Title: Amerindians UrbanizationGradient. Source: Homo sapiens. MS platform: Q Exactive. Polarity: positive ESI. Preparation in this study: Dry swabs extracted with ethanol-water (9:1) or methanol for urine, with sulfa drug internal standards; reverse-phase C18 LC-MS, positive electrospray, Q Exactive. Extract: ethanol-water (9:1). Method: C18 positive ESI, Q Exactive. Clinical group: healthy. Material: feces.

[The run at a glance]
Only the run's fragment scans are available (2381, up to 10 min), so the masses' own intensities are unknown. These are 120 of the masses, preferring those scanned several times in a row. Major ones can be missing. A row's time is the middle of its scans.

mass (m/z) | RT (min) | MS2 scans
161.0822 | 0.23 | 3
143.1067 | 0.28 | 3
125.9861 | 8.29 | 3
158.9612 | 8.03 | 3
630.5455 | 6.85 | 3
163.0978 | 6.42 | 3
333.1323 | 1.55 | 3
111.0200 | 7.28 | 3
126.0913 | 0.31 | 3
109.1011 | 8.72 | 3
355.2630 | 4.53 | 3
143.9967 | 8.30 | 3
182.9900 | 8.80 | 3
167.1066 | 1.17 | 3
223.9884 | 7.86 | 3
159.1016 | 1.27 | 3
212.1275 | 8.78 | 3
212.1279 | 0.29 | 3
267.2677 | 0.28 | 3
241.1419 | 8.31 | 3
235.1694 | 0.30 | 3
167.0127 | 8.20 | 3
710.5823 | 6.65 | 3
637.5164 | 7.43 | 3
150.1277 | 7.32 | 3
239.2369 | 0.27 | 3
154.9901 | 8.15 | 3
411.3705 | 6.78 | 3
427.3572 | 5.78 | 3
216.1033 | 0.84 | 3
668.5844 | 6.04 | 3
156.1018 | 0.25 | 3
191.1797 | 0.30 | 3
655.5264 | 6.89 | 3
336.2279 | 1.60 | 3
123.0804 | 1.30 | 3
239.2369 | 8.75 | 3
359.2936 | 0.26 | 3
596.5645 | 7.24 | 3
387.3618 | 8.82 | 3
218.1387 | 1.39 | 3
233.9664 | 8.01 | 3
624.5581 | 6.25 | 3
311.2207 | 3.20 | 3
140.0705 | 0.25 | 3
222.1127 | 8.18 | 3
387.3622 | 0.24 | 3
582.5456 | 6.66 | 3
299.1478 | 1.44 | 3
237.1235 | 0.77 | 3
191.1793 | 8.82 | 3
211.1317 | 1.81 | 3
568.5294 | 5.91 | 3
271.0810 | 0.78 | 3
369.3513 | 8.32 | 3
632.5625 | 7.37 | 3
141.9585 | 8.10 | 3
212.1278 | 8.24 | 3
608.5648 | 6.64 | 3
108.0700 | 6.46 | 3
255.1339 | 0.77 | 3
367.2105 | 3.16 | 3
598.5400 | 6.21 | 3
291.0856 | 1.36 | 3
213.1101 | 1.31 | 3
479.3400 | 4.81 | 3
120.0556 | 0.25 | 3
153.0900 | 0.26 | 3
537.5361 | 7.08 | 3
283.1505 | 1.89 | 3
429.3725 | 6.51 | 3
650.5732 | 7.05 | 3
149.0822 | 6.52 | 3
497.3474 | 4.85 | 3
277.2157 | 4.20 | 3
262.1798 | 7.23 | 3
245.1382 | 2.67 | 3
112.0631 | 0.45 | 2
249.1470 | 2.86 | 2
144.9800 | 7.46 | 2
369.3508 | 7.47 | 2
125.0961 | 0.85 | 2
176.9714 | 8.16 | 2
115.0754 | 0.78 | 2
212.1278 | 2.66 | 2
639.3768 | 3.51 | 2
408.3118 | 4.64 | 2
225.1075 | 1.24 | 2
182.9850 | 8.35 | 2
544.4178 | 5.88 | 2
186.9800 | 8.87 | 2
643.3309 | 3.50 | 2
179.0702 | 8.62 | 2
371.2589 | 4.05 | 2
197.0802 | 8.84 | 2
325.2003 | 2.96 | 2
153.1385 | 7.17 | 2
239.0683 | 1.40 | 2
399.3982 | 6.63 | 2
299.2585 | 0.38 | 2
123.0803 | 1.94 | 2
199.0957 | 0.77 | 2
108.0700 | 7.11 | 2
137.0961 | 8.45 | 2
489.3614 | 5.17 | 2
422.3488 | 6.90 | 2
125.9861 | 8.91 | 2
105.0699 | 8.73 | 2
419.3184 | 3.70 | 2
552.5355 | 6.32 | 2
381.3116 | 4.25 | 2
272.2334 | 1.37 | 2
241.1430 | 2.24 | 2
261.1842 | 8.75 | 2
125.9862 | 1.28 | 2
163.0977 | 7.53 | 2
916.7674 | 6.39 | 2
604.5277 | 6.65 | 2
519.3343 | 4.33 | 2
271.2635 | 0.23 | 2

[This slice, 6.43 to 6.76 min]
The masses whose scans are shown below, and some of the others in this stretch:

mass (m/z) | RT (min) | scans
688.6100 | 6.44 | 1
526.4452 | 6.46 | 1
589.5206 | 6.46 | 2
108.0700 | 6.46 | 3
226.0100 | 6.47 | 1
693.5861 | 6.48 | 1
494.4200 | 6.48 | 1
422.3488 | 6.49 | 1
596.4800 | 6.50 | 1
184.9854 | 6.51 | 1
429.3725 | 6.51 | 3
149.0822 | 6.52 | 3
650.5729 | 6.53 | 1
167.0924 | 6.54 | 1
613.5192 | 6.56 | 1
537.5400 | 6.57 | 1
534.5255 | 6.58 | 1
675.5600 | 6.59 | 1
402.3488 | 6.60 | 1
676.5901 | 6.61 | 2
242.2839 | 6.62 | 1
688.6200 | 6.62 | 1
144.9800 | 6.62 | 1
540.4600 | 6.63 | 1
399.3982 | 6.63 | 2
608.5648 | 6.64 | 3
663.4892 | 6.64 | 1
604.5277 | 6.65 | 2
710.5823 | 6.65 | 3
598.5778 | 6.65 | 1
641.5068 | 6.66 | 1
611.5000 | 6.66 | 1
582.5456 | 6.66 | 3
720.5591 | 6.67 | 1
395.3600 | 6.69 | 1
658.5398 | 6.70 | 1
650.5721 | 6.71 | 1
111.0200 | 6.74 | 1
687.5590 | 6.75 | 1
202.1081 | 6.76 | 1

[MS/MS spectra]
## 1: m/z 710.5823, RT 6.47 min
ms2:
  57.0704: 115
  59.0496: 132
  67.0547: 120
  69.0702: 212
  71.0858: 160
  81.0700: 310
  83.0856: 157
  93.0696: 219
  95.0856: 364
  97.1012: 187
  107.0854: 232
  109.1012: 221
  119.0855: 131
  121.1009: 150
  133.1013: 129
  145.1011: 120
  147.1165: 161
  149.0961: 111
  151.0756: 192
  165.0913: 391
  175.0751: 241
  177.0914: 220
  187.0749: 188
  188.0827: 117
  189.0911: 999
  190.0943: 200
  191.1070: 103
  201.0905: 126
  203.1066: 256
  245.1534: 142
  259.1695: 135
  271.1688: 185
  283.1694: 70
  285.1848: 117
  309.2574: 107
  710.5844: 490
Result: Low-mass fragments fit 147.1165 C11H15+, 145.1011 C11H13+, 119.0855 C9H11+, 109.1012 C8H13+, 107.0854 C8H11+, 97.1012 C7H13+, 95.0856 C7H11+, 93.0696 C7H9+, 83.0856 C6H11+, 81.0700 C6H9+, 71.0858 C5H11+, 69.0702 C5H9+, 67.0547 C5H7+, 59.0496 C3H7O+, 57.0704 C4H9+. No formula scored well. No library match.

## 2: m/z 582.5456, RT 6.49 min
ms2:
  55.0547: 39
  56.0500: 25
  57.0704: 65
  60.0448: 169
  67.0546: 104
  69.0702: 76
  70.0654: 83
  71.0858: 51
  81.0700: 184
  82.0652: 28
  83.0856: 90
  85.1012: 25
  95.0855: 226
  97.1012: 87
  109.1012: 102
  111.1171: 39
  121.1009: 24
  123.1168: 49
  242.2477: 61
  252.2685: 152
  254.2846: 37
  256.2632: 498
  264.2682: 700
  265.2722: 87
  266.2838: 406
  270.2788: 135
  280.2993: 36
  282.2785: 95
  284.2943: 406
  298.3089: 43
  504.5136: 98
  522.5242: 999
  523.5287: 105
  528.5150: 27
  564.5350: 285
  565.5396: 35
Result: Ion formula C36H72NO4+; adduct and structure open. A better scan would help confirm this.
Fragment ions: 564.5350 C36H70NO3+ (loss of H2O) | 522.5242 C34H68NO2+ (loss of C2H4O2) | 504.5136 C34H66NO+ (loss of C2H6O3) | 298.3089 C19H40NO+ | 284.2943 C18H38NO+ | 282.2785 C18H36NO+ | 270.2788 C17H36NO+ | 266.2838 C18H36N+ | 264.2682 C18H34N+ | 256.2632 C16H34NO+ | 252.2685 C17H34N+ | 242.2477 C15H32NO+ | 123.1168 C9H15+ | 109.1012 C8H13+ | 97.1012 C7H13+ | 95.0855 C7H11+ | 83.0856 C6H11+ | 81.0700 C6H9+ | 71.0858 C5H11+ | 69.0702 C5H9+ | 67.0546 C5H7+ | 57.0704 C4H9+

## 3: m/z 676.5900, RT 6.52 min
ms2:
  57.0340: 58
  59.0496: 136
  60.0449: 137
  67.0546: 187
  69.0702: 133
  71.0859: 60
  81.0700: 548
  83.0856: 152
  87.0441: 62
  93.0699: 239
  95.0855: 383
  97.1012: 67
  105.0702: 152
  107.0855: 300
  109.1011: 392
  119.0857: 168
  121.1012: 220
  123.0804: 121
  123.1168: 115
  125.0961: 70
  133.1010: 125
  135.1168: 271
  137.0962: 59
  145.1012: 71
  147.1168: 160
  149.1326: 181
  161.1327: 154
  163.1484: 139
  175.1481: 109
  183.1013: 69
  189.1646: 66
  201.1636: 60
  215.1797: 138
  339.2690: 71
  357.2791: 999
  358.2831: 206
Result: C42H78NO5+; most likely C42H74O5 as [M+NH4]+. No structure assigned.
Candidates for C42H74O5 [M+NH4]+, with the chance of each: CCCCCCCCCCCCCCCCCC(=O)OC1CCC2(C)C(C1)CC(O)C1C2CCC2(C)C(C(C)CCC(=O)O)CCC12 (in silico) 7% | CCCCCCCCCCCCCCCCCC(=O)OC1CCC2(C)C(CCC3C2CC(O)C2(C)C(C(C)CCC(=O)O)CCC32)C1 4% | CCCCCCCCCCCCCCCC(=O)OC1CCC2(C)C(CCC3C2CC(O)C2(C)C(C(C)CCC(=O)OCC)CCC32)C1 (in silico) 3% | something else 86%
Fragment ions: 357.2791 C24H37O2+ | 339.2690 C24H35O+ | 215.1797 C16H23+ | 201.1636 C15H21+ | 189.1646 C14H21+ | 183.1013 C10H15O3+ | 175.1481 C13H19+ | 163.1484 C12H19+ | 161.1327 C12H17+ | 149.1326 C11H17+ | 147.1168 C11H15+ | 145.1012 C11H13+ | 137.0962 C9H13O+ | 125.0961 C8H13O+ | 123.1168 C9H15+ | 123.0804 C8H11O+ | 119.0857 C9H11+ | 109.1011 C8H13+ | 107.0855 C8H11+ | 105.0702 C8H9+ | 97.1012 C7H13+ | 95.0855 C7H11+ | 93.0699 C7H9+ | 87.0441 C4H7O2+ | 83.0856 C6H11+ | 81.0700 C6H9+ | 71.0859 C5H11+ | 69.0702 C5H9+ | 67.0546 C5H7+ | 59.0496 C3H7O+ | 57.0340 C3H5O+

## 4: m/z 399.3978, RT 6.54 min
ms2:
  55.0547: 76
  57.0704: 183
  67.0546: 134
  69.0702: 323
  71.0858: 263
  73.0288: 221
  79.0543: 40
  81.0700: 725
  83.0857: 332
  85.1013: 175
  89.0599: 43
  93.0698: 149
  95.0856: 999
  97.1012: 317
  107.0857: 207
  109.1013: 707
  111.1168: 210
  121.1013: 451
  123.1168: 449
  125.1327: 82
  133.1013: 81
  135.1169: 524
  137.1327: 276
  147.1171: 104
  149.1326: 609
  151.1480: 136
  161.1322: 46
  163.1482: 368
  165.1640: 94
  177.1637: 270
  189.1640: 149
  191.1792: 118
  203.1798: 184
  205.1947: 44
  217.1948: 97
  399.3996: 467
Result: Ion formula C29H51+; adduct and structure open. Likely class: Steroids and steroid derivatives.
Fragment ions: 399.3996 C29H51+ precursor | 217.1948 C16H25+ | 205.1947 C15H25+ | 203.1798 C15H23+ | 191.1792 C14H23+ | 189.1640 C14H21+ | 177.1637 C13H21+ | 165.1640 C12H21+ | 163.1482 C12H19+ | 161.1322 C12H17+ | 151.1480 C11H19+ | 149.1326 C11H17+ | 147.1171 C11H15+ | 137.1327 C10H17+ | 125.1327 C9H17+ | 123.1168 C9H15+ | 111.1168 C8H15+ | 109.1013 C8H13+ | 107.0857 C8H11+ | 97.1012 C7H13+ | 95.0856 C7H11+ | 93.0698 C7H9+ | 85.1013 C6H13+ | 83.0857 C6H11+ | 81.0700 C6H9+ | 79.0543 C6H7+ | 71.0858 C5H11+ | 69.0702 C5H9+ | 67.0546 C5H7+ | 57.0704 C4H9+ | 55.0547 C4H7+

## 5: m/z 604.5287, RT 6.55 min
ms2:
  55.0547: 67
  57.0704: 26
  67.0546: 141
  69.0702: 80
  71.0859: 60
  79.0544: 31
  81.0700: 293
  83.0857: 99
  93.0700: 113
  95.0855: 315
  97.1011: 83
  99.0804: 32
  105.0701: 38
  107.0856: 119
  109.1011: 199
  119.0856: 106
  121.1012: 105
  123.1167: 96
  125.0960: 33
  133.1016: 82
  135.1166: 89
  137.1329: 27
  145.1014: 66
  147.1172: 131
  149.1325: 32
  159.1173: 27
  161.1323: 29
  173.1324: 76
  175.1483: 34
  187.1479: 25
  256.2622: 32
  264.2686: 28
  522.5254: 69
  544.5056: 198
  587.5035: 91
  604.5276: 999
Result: Ion formula C38H70NO4+; adduct and structure open.
Fragment ions: 604.5276 C38H70NO4+ precursor | 587.5035 C38H67O4+ (loss of NH3) | 544.5056 C36H66NO2+ (loss of C2H4O2) | 522.5254 C34H68NO2+ (loss of C4H2O2) | 264.2686 C18H34N+ | 256.2622 C16H34NO+ | 187.1479 C14H19+ | 175.1483 C13H19+ | 173.1324 C13H17+ | 161.1323 C12H17+ | 159.1173 C12H15+ | 149.1325 C11H17+ | 147.1172 C11H15+ | 145.1014 C11H13+ | 137.1329 C10H17+ | 125.0960 C8H13O+ | 123.1167 C9H15+ | 119.0856 C9H11+ | 109.1011 C8H13+ | 107.0856 C8H11+ | 105.0701 C8H9+ | 99.0804 C6H11O+ | 97.1011 C7H13+ | 95.0855 C7H11+ | 93.0700 C7H9+ | 83.0857 C6H11+ | 81.0700 C6H9+ | 79.0544 C6H7+ | 71.0859 C5H11+ | 69.0702 C5H9+ | 67.0546 C5H7+ | 57.0704 C4H9+ | 55.0547 C4H7+

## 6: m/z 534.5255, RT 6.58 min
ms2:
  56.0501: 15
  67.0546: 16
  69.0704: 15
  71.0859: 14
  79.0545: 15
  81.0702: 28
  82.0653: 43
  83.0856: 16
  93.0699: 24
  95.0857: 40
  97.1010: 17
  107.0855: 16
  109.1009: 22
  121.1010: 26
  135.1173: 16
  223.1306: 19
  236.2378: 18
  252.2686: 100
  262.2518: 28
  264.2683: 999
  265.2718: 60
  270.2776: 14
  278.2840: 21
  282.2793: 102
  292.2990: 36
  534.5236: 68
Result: Cer 18:1;O2/17:0, C35H69NO3, [M+H-H2O]+; ceramide by its class-specific fragments.
Fragment ions: 534.5236 C35H68NO2+ precursor | 282.2793 C18H36NO+ | 264.2683 C18H34N+ | 252.2686 C17H34N+ | 82.0653 C5H8N+

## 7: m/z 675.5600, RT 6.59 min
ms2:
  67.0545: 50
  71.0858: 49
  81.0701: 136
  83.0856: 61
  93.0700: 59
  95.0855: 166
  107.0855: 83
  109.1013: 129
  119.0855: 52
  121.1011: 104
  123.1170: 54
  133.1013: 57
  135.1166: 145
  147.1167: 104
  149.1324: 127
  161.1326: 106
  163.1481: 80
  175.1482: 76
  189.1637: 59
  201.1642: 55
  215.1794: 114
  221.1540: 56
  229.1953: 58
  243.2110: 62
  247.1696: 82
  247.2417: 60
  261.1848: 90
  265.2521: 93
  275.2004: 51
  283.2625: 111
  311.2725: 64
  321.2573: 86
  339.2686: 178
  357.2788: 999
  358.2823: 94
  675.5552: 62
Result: C42H75O6+; most likely C42H74O6 as [M+H]+. No structure assigned. A better scan would help confirm this.
Candidates for C42H74O6 [M+H]+, with the chance of each: CCCCCCC(O)CCCCCCCCCCC(=O)OC1CCC2(C)C(CCC3C2CC(O)C2(C)C(C(C)CCC(=O)O)CCC32)C1 (in silico) 6% | CCCCCCC(O)CCCCCCCCCCC(=O)OC1CCC2(C)C(C1)CC(O)C1C2CCC2(C)C(C(C)CCC(=O)O)CCC12 (in silico) 4% | something else 90%
Fragment ions: 675.5552 C42H75O6+ precursor | 357.2788 C24H37O2+ | 339.2686 C24H35O+ | 321.2573 C24H33+ | 311.2725 C23H35+ | 283.2625 C18H35O2+ | 275.2004 C18H27O2+ | 265.2521 C18H33O+ | 261.1848 C17H25O2+ | 247.2417 C18H31+ | 247.1696 C16H23O2+ | 243.2110 C18H27+ | 229.1953 C17H25+ | 221.1540 C14H21O2+ | 215.1794 C16H23+ | 201.1642 C15H21+ | 189.1637 C14H21+ | 175.1482 C13H19+ | 163.1481 C12H19+ | 161.1326 C12H17+ | 149.1324 C11H17+ | 147.1167 C11H15+ | 123.1170 C9H15+ | 119.0855 C9H11+ | 109.1013 C8H13+ | 107.0855 C8H11+ | 95.0855 C7H11+ | 93.0700 C7H9+ | 83.0856 C6H11+ | 81.0701 C6H9+ | 71.0858 C5H11+ | 67.0545 C5H7+

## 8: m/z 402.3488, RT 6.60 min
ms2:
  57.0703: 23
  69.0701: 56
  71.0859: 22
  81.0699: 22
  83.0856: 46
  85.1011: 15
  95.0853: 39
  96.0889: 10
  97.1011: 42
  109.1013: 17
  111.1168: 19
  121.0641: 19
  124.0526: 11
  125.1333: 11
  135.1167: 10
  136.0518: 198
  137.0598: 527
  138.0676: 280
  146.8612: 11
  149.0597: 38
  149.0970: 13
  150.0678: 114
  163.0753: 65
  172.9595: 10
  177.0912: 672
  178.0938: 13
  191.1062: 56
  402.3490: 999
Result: Low-mass fragments fit 97.1011 C7H13+, 95.0853 C7H11+, 83.0856 C6H11+, 69.0701 C5H9+. Tentative formulas, best first: C23H49NO2P+, score 0.10. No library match.

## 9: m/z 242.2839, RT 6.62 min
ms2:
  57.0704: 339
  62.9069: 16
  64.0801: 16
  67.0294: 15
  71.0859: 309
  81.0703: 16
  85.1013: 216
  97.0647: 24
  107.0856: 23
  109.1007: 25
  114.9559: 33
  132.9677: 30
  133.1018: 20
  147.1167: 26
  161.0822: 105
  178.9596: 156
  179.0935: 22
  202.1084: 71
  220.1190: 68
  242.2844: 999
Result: Ion formula C16H36N+; adduct and structure open.
Fragment ions: 242.2844 C16H36N+ precursor | 85.1013 C6H13+ | 71.0859 C5H11+ | 57.0704 C4H9+

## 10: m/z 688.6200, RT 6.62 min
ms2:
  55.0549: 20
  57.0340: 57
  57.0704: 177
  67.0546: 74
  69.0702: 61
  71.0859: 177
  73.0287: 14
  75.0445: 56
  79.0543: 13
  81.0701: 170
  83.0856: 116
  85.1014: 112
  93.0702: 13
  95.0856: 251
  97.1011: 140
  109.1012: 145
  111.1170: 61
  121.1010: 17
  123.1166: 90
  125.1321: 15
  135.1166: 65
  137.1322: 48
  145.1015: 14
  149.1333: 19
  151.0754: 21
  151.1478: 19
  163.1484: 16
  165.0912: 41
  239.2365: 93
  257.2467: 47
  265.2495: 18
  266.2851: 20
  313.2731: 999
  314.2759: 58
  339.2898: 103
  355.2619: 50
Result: Likely the lipid Cer 42:1;O3 (C42H83NO4, [M+Na]+). Another ion of the same compound would help confirm this.
Fragment ions: 339.2898 C21H39O3+ | 313.2731 C19H37O3+ | 257.2467 C16H33O2+ | 239.2365 C16H31O+ | 165.0912 C10H13O2+ | 137.1322 C10H17+ | 123.1166 C9H15+ | 111.1170 C8H15+ | 109.1012 C8H13+ | 97.1011 C7H13+ | 95.0856 C7H11+ | 85.1014 C6H13+ | 83.0856 C6H11+ | 81.0701 C6H9+ | 75.0445 C3H7O2+ | 71.0859 C5H11+ | 69.0702 C5H9+ | 67.0546 C5H7+ | 57.0704 C4H9+ | 57.0340 C3H5O+

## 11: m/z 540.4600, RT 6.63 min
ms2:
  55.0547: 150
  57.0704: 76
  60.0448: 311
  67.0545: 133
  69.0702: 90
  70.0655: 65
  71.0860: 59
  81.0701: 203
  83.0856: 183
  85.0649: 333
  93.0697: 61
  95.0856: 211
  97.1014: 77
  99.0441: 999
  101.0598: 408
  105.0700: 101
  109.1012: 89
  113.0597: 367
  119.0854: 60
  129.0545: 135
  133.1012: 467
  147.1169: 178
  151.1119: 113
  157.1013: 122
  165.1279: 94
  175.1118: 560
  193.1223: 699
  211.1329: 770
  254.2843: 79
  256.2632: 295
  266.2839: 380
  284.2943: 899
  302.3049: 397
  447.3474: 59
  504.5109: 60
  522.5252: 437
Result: C32H62NO5+; most likely C32H61NO5 as [M+H]+. No structure assigned. A better scan would help confirm this.
Candidates for C32H61NO5 [M+H]+, with the chance of each: CC(C)CCCCCCCCCCCC(=O)OC(CCCCCCCCCC(C)C)CC(=O)NCC(=O)O 26% | 2-(8-pentadecanoyloxypentadecanoylamino)acetic acid, CCCCCCCCCCCCCCC(=O)OC(CCCCCCC)CCCCCCC(=O)NCC(=O)O 5% | CC(C)CCCCCCCCCCC(=O)OC(CCCCCCCCCCC(C)C)CC(=O)NCC(=O)O 3% | something else 66%
Fragment ions: 302.3049 C18H40NO2+ | 284.2943 C18H38NO+ | 266.2839 C18H36N+ | 256.2632 C16H34NO+ | 254.2843 C17H36N+ | 211.1329 C12H19O3+ | 193.1223 C12H17O2+ | 175.1118 C12H15O+ | 165.1279 C11H17O+ | 157.1013 C12H13+ | 151.1119 C10H15O+ | 147.1169 C11H15+ | 129.0545 C6H9O3+ | 119.0854 C9H11+ | 113.0597 C6H9O2+ | 109.1012 C8H13+ | 105.0700 C8H9+ | 101.0598 C5H9O2+ | 99.0441 C5H7O2+ | 97.1014 C7H13+ | 95.0856 C7H11+ | 93.0697 C7H9+ | 85.0649 C5H9O+ | 83.0856 C6H11+ | 81.0701 C6H9+ | 71.0860 C5H11+ | 70.0655 C4H8N+ | 69.0702 C5H9+ | 67.0545 C5H7+ | 60.0448 C2H6NO+ | 57.0704 C4H9+ | 55.0547 C4H7+

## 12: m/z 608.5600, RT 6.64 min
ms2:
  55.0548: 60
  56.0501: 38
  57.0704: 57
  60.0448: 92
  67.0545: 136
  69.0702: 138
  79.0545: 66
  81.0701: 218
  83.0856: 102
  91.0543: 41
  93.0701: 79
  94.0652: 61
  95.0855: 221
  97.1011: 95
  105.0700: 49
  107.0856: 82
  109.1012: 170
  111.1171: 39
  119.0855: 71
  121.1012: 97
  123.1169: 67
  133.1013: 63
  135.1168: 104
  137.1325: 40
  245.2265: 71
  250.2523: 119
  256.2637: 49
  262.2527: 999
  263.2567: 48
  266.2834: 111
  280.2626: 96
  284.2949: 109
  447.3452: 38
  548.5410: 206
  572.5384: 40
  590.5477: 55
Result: A weak lead: Cer 38:2;O3, C38H73NO4, [M+H]+.
Fragment ions: 590.5477 C38H72NO3+ (loss of H2O) | 572.5384 C38H70NO2+ (loss of 2 H2O) | 548.5410 C36H70NO2+ (loss of C2H4O2) | 284.2949 C18H38NO+ | 280.2626 C18H34NO+ | 266.2834 C18H36N+ | 262.2527 C18H32N+ | 256.2637 C16H34NO+ | 250.2523 C17H32N+ | 245.2265 C18H29+ | 123.1169 C9H15+ | 119.0855 C9H11+ | 109.1012 C8H13+ | 107.0856 C8H11+ | 105.0700 C8H9+ | 97.1011 C7H13+ | 95.0855 C7H11+ | 94.0652 C6H8N+ | 93.0701 C7H9+ | 91.0543 C7H7+ | 83.0856 C6H11+ | 81.0701 C6H9+ | 79.0545 C6H7+ | 69.0702 C5H9+ | 67.0545 C5H7+ | 60.0448 C2H6NO+ | 57.0704 C4H9+ | 55.0548 C4H7+

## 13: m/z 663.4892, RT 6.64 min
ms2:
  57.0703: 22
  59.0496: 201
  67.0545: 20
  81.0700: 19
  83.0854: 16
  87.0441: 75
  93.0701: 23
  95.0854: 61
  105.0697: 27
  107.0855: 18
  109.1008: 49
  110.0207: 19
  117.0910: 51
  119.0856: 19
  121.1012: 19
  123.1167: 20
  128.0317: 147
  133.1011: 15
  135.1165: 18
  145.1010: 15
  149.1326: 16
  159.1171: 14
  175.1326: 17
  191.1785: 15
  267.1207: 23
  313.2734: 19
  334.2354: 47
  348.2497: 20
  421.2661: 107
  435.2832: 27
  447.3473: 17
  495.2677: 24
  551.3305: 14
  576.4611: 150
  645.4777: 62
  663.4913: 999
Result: C36H68N2NaO7+; most likely C36H68N2O7 as [M+Na]+. No structure assigned.
Candidates for C36H68N2O7 [M+Na]+, with the chance of each: CC(C)CCCCCCCCCCCC(=O)OC(CCCCCCCCCCC(C)C)CC(=O)NCC(=O)NC(CO)C(=O)O 19% | CC(C)CCCCCCCCCCCC(CC(=O)NCC(=O)NC(CO)C(=O)O)OC(=O)CCCCCCCCCCC(C)C (in silico) 4% | Topostin D (D640), CCCCCCCCCCCCCC(CC(=O)NCC(=O)NC(CO)C(=O)O)OC(=O)CCCCCCCCCCCC(C)C 4% | NAGlySer 15:0/16:0, CCCCCCCCCCCCCCC(=O)OC(CCCCCCCC)CCCCCCC(=O)NCC(=O)NC(CO)C(=O)O 4% | something else 69%
Fragment ions: 663.4913 C36H68N2NaO7+ precursor | 645.4777 C36H66N2NaO6+ (loss of H2O) | 435.2832 C22H40N2NaO5+ | 421.2661 C21H38N2NaO5+ | 348.2497 C19H35NNaO3+ | 334.2354 C18H33NNaO3+ | 313.2734 C19H37O3+ | 267.1207 C12H20NaO5+ | 191.1785 C14H23+ | 175.1326 C9H19O3+ | 159.1171 C12H15+ | 149.1326 C11H17+ | 145.1010 C11H13+ | 128.0317 C3H7NNaO3+ | 123.1167 C9H15+ | 119.0856 C9H11+ | 117.0910 C6H13O2+ | 110.0207 C3H5NNaO2+ | 109.1008 C8H13+ | 107.0855 C8H11+ | 105.0697 C8H9+ | 95.0854 C7H11+ | 93.0701 C7H9+ | 87.0441 C4H7O2+ | 83.0854 C6H11+ | 81.0700 C6H9+ | 67.0545 C5H7+ | 59.0496 C3H7O+ | 57.0703 C4H9+

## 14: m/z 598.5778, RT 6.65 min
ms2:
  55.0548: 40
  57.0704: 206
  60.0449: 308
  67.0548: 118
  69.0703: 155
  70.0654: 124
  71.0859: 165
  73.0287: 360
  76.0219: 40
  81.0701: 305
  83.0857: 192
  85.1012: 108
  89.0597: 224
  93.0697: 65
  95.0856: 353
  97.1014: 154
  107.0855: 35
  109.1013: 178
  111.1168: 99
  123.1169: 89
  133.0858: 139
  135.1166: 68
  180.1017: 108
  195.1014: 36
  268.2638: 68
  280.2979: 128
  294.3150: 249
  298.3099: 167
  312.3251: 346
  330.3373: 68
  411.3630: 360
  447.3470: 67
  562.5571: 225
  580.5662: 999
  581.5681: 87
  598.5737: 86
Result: C37H76NO4+; most likely C37H75NO4 as [M+H]+. No structure assigned. A better scan would help confirm this.
Fragment ions: 598.5737 C37H76NO4+ precursor | 580.5662 C37H74NO3+ (loss of H2O) | 562.5571 C37H72NO2+ (loss of 2 H2O) | 330.3373 C20H44NO2+ | 312.3251 C20H42NO+ | 298.3099 C19H40NO+ | 294.3150 C20H40N+ | 268.2638 C17H34NO+ | 123.1169 C9H15+ | 111.1168 C8H15+ | 109.1013 C8H13+ | 97.1014 C7H13+ | 95.0856 C7H11+ | 93.0697 C7H9+ | 85.1012 C6H13+ | 83.0857 C6H11+ | 81.0701 C6H9+ | 73.0287 C3H5O2+ | 71.0859 C5H11+ | 70.0654 C4H8N+ | 69.0703 C5H9+ | 67.0548 C5H7+ | 60.0449 C2H6NO+ | 57.0704 C4H9+ | 55.0548 C4H7+

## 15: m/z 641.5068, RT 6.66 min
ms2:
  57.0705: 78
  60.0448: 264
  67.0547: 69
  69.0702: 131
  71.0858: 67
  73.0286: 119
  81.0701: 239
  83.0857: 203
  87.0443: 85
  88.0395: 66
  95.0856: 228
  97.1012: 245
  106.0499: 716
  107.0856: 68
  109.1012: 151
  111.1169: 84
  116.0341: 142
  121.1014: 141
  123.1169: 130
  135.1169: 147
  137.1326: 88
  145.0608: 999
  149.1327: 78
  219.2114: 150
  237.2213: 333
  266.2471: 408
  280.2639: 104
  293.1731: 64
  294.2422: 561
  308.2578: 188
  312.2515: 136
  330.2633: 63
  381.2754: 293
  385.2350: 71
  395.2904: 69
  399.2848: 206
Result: Comes out with scan 13, and together they fit one molecule, C36H68N2O7, as [M+Na]+ there and [M+H]+ here. The ion is then C36H69N2O7+.
Candidates for C36H68N2O7 [M+H]+, with the chance of each: CC(C)CCCCCCCCCCCC(=O)OC(CCCCCCCCCCC(C)C)CC(=O)NCC(=O)NC(CO)C(=O)O 10% | Topostin D (D640), CCCCCCCCCCCCCC(CC(=O)NCC(=O)NC(CO)C(=O)O)OC(=O)CCCCCCCCCCCC(C)C 8% | something else 82%
Fragment ions: 399.2848 C21H39N2O5+ | 395.2904 C22H39N2O4+ | 385.2350 C19H33N2O6+ | 381.2754 C21H37N2O4+ | 330.2633 C18H36NO4+ | 312.2515 C18H34NO3+ | 308.2578 C19H34NO2+ | 294.2422 C18H32NO2+ | 293.1731 C17H25O4+ | 280.2639 C18H34NO+ | 266.2471 C17H32NO+ | 237.2213 C16H29O+ | 219.2114 C16H27+ | 149.1327 C11H17+ | 145.0608 C5H9N2O3+ | 137.1326 C10H17+ | 123.1169 C9H15+ | 116.0341 C4H6NO3+ | 111.1169 C8H15+ | 109.1012 C8H13+ | 107.0856 C8H11+ | 106.0499 C3H8NO3+ | 97.1012 C7H13+ | 95.0856 C7H11+ | 88.0395 C3H6NO2+ | 87.0443 C4H7O2+ | 83.0857 C6H11+ | 81.0701 C6H9+ | 73.0286 C3H5O2+ | 71.0858 C5H11+ | 69.0702 C5H9+ | 67.0547 C5H7+ | 60.0448 C2H6NO+ | 57.0705 C4H9+

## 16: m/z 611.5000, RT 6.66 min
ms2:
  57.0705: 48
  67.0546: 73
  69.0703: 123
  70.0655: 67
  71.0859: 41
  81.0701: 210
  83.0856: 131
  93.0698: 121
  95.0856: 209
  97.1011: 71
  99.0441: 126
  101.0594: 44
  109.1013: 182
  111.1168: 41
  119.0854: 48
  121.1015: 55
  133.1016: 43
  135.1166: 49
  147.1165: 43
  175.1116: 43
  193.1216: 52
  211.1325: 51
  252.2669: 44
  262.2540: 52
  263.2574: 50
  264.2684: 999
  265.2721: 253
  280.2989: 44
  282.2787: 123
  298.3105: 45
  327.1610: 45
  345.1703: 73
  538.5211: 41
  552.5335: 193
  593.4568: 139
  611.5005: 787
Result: Tentative composition C38H68NaO4+. Another ion of the same compound would help confirm this.

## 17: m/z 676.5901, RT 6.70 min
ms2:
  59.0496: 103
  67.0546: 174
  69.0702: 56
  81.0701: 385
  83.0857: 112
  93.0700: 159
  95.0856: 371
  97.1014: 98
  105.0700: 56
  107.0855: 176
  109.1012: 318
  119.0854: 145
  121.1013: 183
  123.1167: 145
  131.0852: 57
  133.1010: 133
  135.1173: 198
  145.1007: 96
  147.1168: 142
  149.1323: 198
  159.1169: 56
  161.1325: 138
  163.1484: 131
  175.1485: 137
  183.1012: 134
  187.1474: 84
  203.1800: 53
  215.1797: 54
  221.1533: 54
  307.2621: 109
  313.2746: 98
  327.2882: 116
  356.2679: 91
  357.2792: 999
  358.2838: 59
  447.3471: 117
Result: C42H78NO5+; most likely C42H74O5 as [M+NH4]+. No structure assigned.
Candidates for C42H74O5 [M+NH4]+, with the chance of each: CCCCCCCCCCCCCCCCCC(=O)OC1CCC2(C)C(C1)CC(O)C1C2CCC2(C)C(C(C)CCC(=O)O)CCC12 (in silico) 7% | CCCCCCCCCCCCCCCCCC(=O)OC1CCC2(C)C(CCC3C2CC(O)C2(C)C(C(C)CCC(=O)O)CCC32)C1 4% | CCCCCCCCCCCCCCCC(=O)OC1CCC2(C)C(CCC3C2CC(O)C2(C)C(C(C)CCC(=O)OCC)CCC32)C1 (in silico) 3% | something else 86%
Fragment ions: 447.3471 C28H47O4+ | 357.2792 C24H37O2+ | 327.2882 C20H39O3+ | 313.2746 C19H37O3+ | 307.2621 C20H35O2+ | 221.1533 C14H21O2+ | 215.1797 C16H23+ | 203.1800 C15H23+ | 187.1474 C14H19+ | 183.1012 C10H15O3+ | 175.1485 C13H19+ | 163.1484 C12H19+ | 161.1325 C12H17+ | 159.1169 C12H15+ | 149.1323 C11H17+ | 147.1168 C11H15+ | 145.1007 C11H13+ | 131.0852 C10H11+ | 123.1167 C9H15+ | 119.0854 C9H11+ | 109.1012 C8H13+ | 107.0855 C8H11+ | 105.0700 C8H9+ | 97.1014 C7H13+ | 95.0856 C7H11+ | 93.0700 C7H9+ | 83.0857 C6H11+ | 81.0701 C6H9+ | 69.0702 C5H9+ | 67.0546 C5H7+ | 59.0496 C3H7O+

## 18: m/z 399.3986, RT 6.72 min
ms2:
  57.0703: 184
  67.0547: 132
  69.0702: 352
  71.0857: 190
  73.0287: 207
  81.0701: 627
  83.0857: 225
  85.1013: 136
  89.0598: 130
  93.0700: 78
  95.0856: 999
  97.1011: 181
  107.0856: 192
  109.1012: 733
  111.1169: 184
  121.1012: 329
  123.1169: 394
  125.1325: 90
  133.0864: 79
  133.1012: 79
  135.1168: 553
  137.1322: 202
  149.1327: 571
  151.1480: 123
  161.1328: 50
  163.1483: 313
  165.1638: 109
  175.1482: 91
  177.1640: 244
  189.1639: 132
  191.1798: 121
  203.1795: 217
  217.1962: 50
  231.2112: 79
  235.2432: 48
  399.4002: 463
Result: Ion formula C29H51+; adduct and structure open.
Fragment ions: 399.4002 C29H51+ precursor | 235.2432 C17H31+ | 231.2112 C17H27+ | 217.1962 C16H25+ | 203.1795 C15H23+ | 191.1798 C14H23+ | 189.1639 C14H21+ | 177.1640 C13H21+ | 175.1482 C13H19+ | 165.1638 C12H21+ | 163.1483 C12H19+ | 161.1328 C12H17+ | 151.1480 C11H19+ | 149.1327 C11H17+ | 137.1322 C10H17+ | 125.1325 C9H17+ | 123.1169 C9H15+ | 111.1169 C8H15+ | 109.1012 C8H13+ | 107.0856 C8H11+ | 97.1011 C7H13+ | 95.0856 C7H11+ | 93.0700 C7H9+ | 85.1013 C6H13+ | 83.0857 C6H11+ | 81.0701 C6H9+ | 71.0857 C5H11+ | 69.0702 C5H9+ | 67.0547 C5H7+ | 57.0703 C4H9+

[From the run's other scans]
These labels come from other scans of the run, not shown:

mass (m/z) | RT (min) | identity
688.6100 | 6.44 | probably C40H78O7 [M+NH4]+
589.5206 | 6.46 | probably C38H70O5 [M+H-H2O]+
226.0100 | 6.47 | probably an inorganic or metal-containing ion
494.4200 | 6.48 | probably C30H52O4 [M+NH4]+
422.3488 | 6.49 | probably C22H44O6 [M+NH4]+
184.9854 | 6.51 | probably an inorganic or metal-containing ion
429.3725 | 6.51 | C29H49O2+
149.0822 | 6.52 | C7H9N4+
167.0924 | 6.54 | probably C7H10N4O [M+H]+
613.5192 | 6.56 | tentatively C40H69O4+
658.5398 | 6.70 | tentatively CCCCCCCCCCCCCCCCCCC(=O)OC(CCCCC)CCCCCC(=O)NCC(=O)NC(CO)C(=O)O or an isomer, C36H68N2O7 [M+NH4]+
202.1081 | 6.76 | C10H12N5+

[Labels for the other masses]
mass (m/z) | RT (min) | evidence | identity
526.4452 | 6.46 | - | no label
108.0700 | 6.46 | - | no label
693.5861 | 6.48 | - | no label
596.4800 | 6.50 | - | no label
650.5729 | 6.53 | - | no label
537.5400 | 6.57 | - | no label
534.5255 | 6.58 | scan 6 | Cer 18:1;O2/17:0, C35H69NO3 [M+H-H2O]+
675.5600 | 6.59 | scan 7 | probably C42H74O6 [M+H]+
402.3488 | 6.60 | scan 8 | no label
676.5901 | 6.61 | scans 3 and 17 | probably C42H74O5 [M+NH4]+
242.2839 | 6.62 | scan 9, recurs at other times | C16H36N+ (perhaps background, or a peak's tail)
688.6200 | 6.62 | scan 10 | likely Cer 42:1;O3, C42H83NO4 [M+Na]+
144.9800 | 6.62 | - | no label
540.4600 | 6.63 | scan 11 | probably C32H61NO5 [M+H]+
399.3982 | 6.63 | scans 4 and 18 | C29H51+
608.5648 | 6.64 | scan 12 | tentatively Cer 38:2;O3, C38H73NO4 [M+H]+
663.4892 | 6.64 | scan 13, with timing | probably [M+Na]+ of the molecule that gives 641.5068 (C36H68N2O7)
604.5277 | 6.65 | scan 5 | C38H70NO4+
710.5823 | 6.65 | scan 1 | no label
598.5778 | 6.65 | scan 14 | probably C37H75NO4 [M+H]+
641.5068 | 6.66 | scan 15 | probably C36H68N2O7 [M+H]+
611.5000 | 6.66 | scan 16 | tentatively C38H68NaO4+
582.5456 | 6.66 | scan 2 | probably C36H72NO4+
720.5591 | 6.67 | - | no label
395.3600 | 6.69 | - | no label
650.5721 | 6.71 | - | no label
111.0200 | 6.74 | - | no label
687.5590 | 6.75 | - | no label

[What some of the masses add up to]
- At 6.66 min, 2 masses probably come from one molecule, C36H68N2O7: 641.5068 [M+H]+ and 663.4892 [M+Na]+.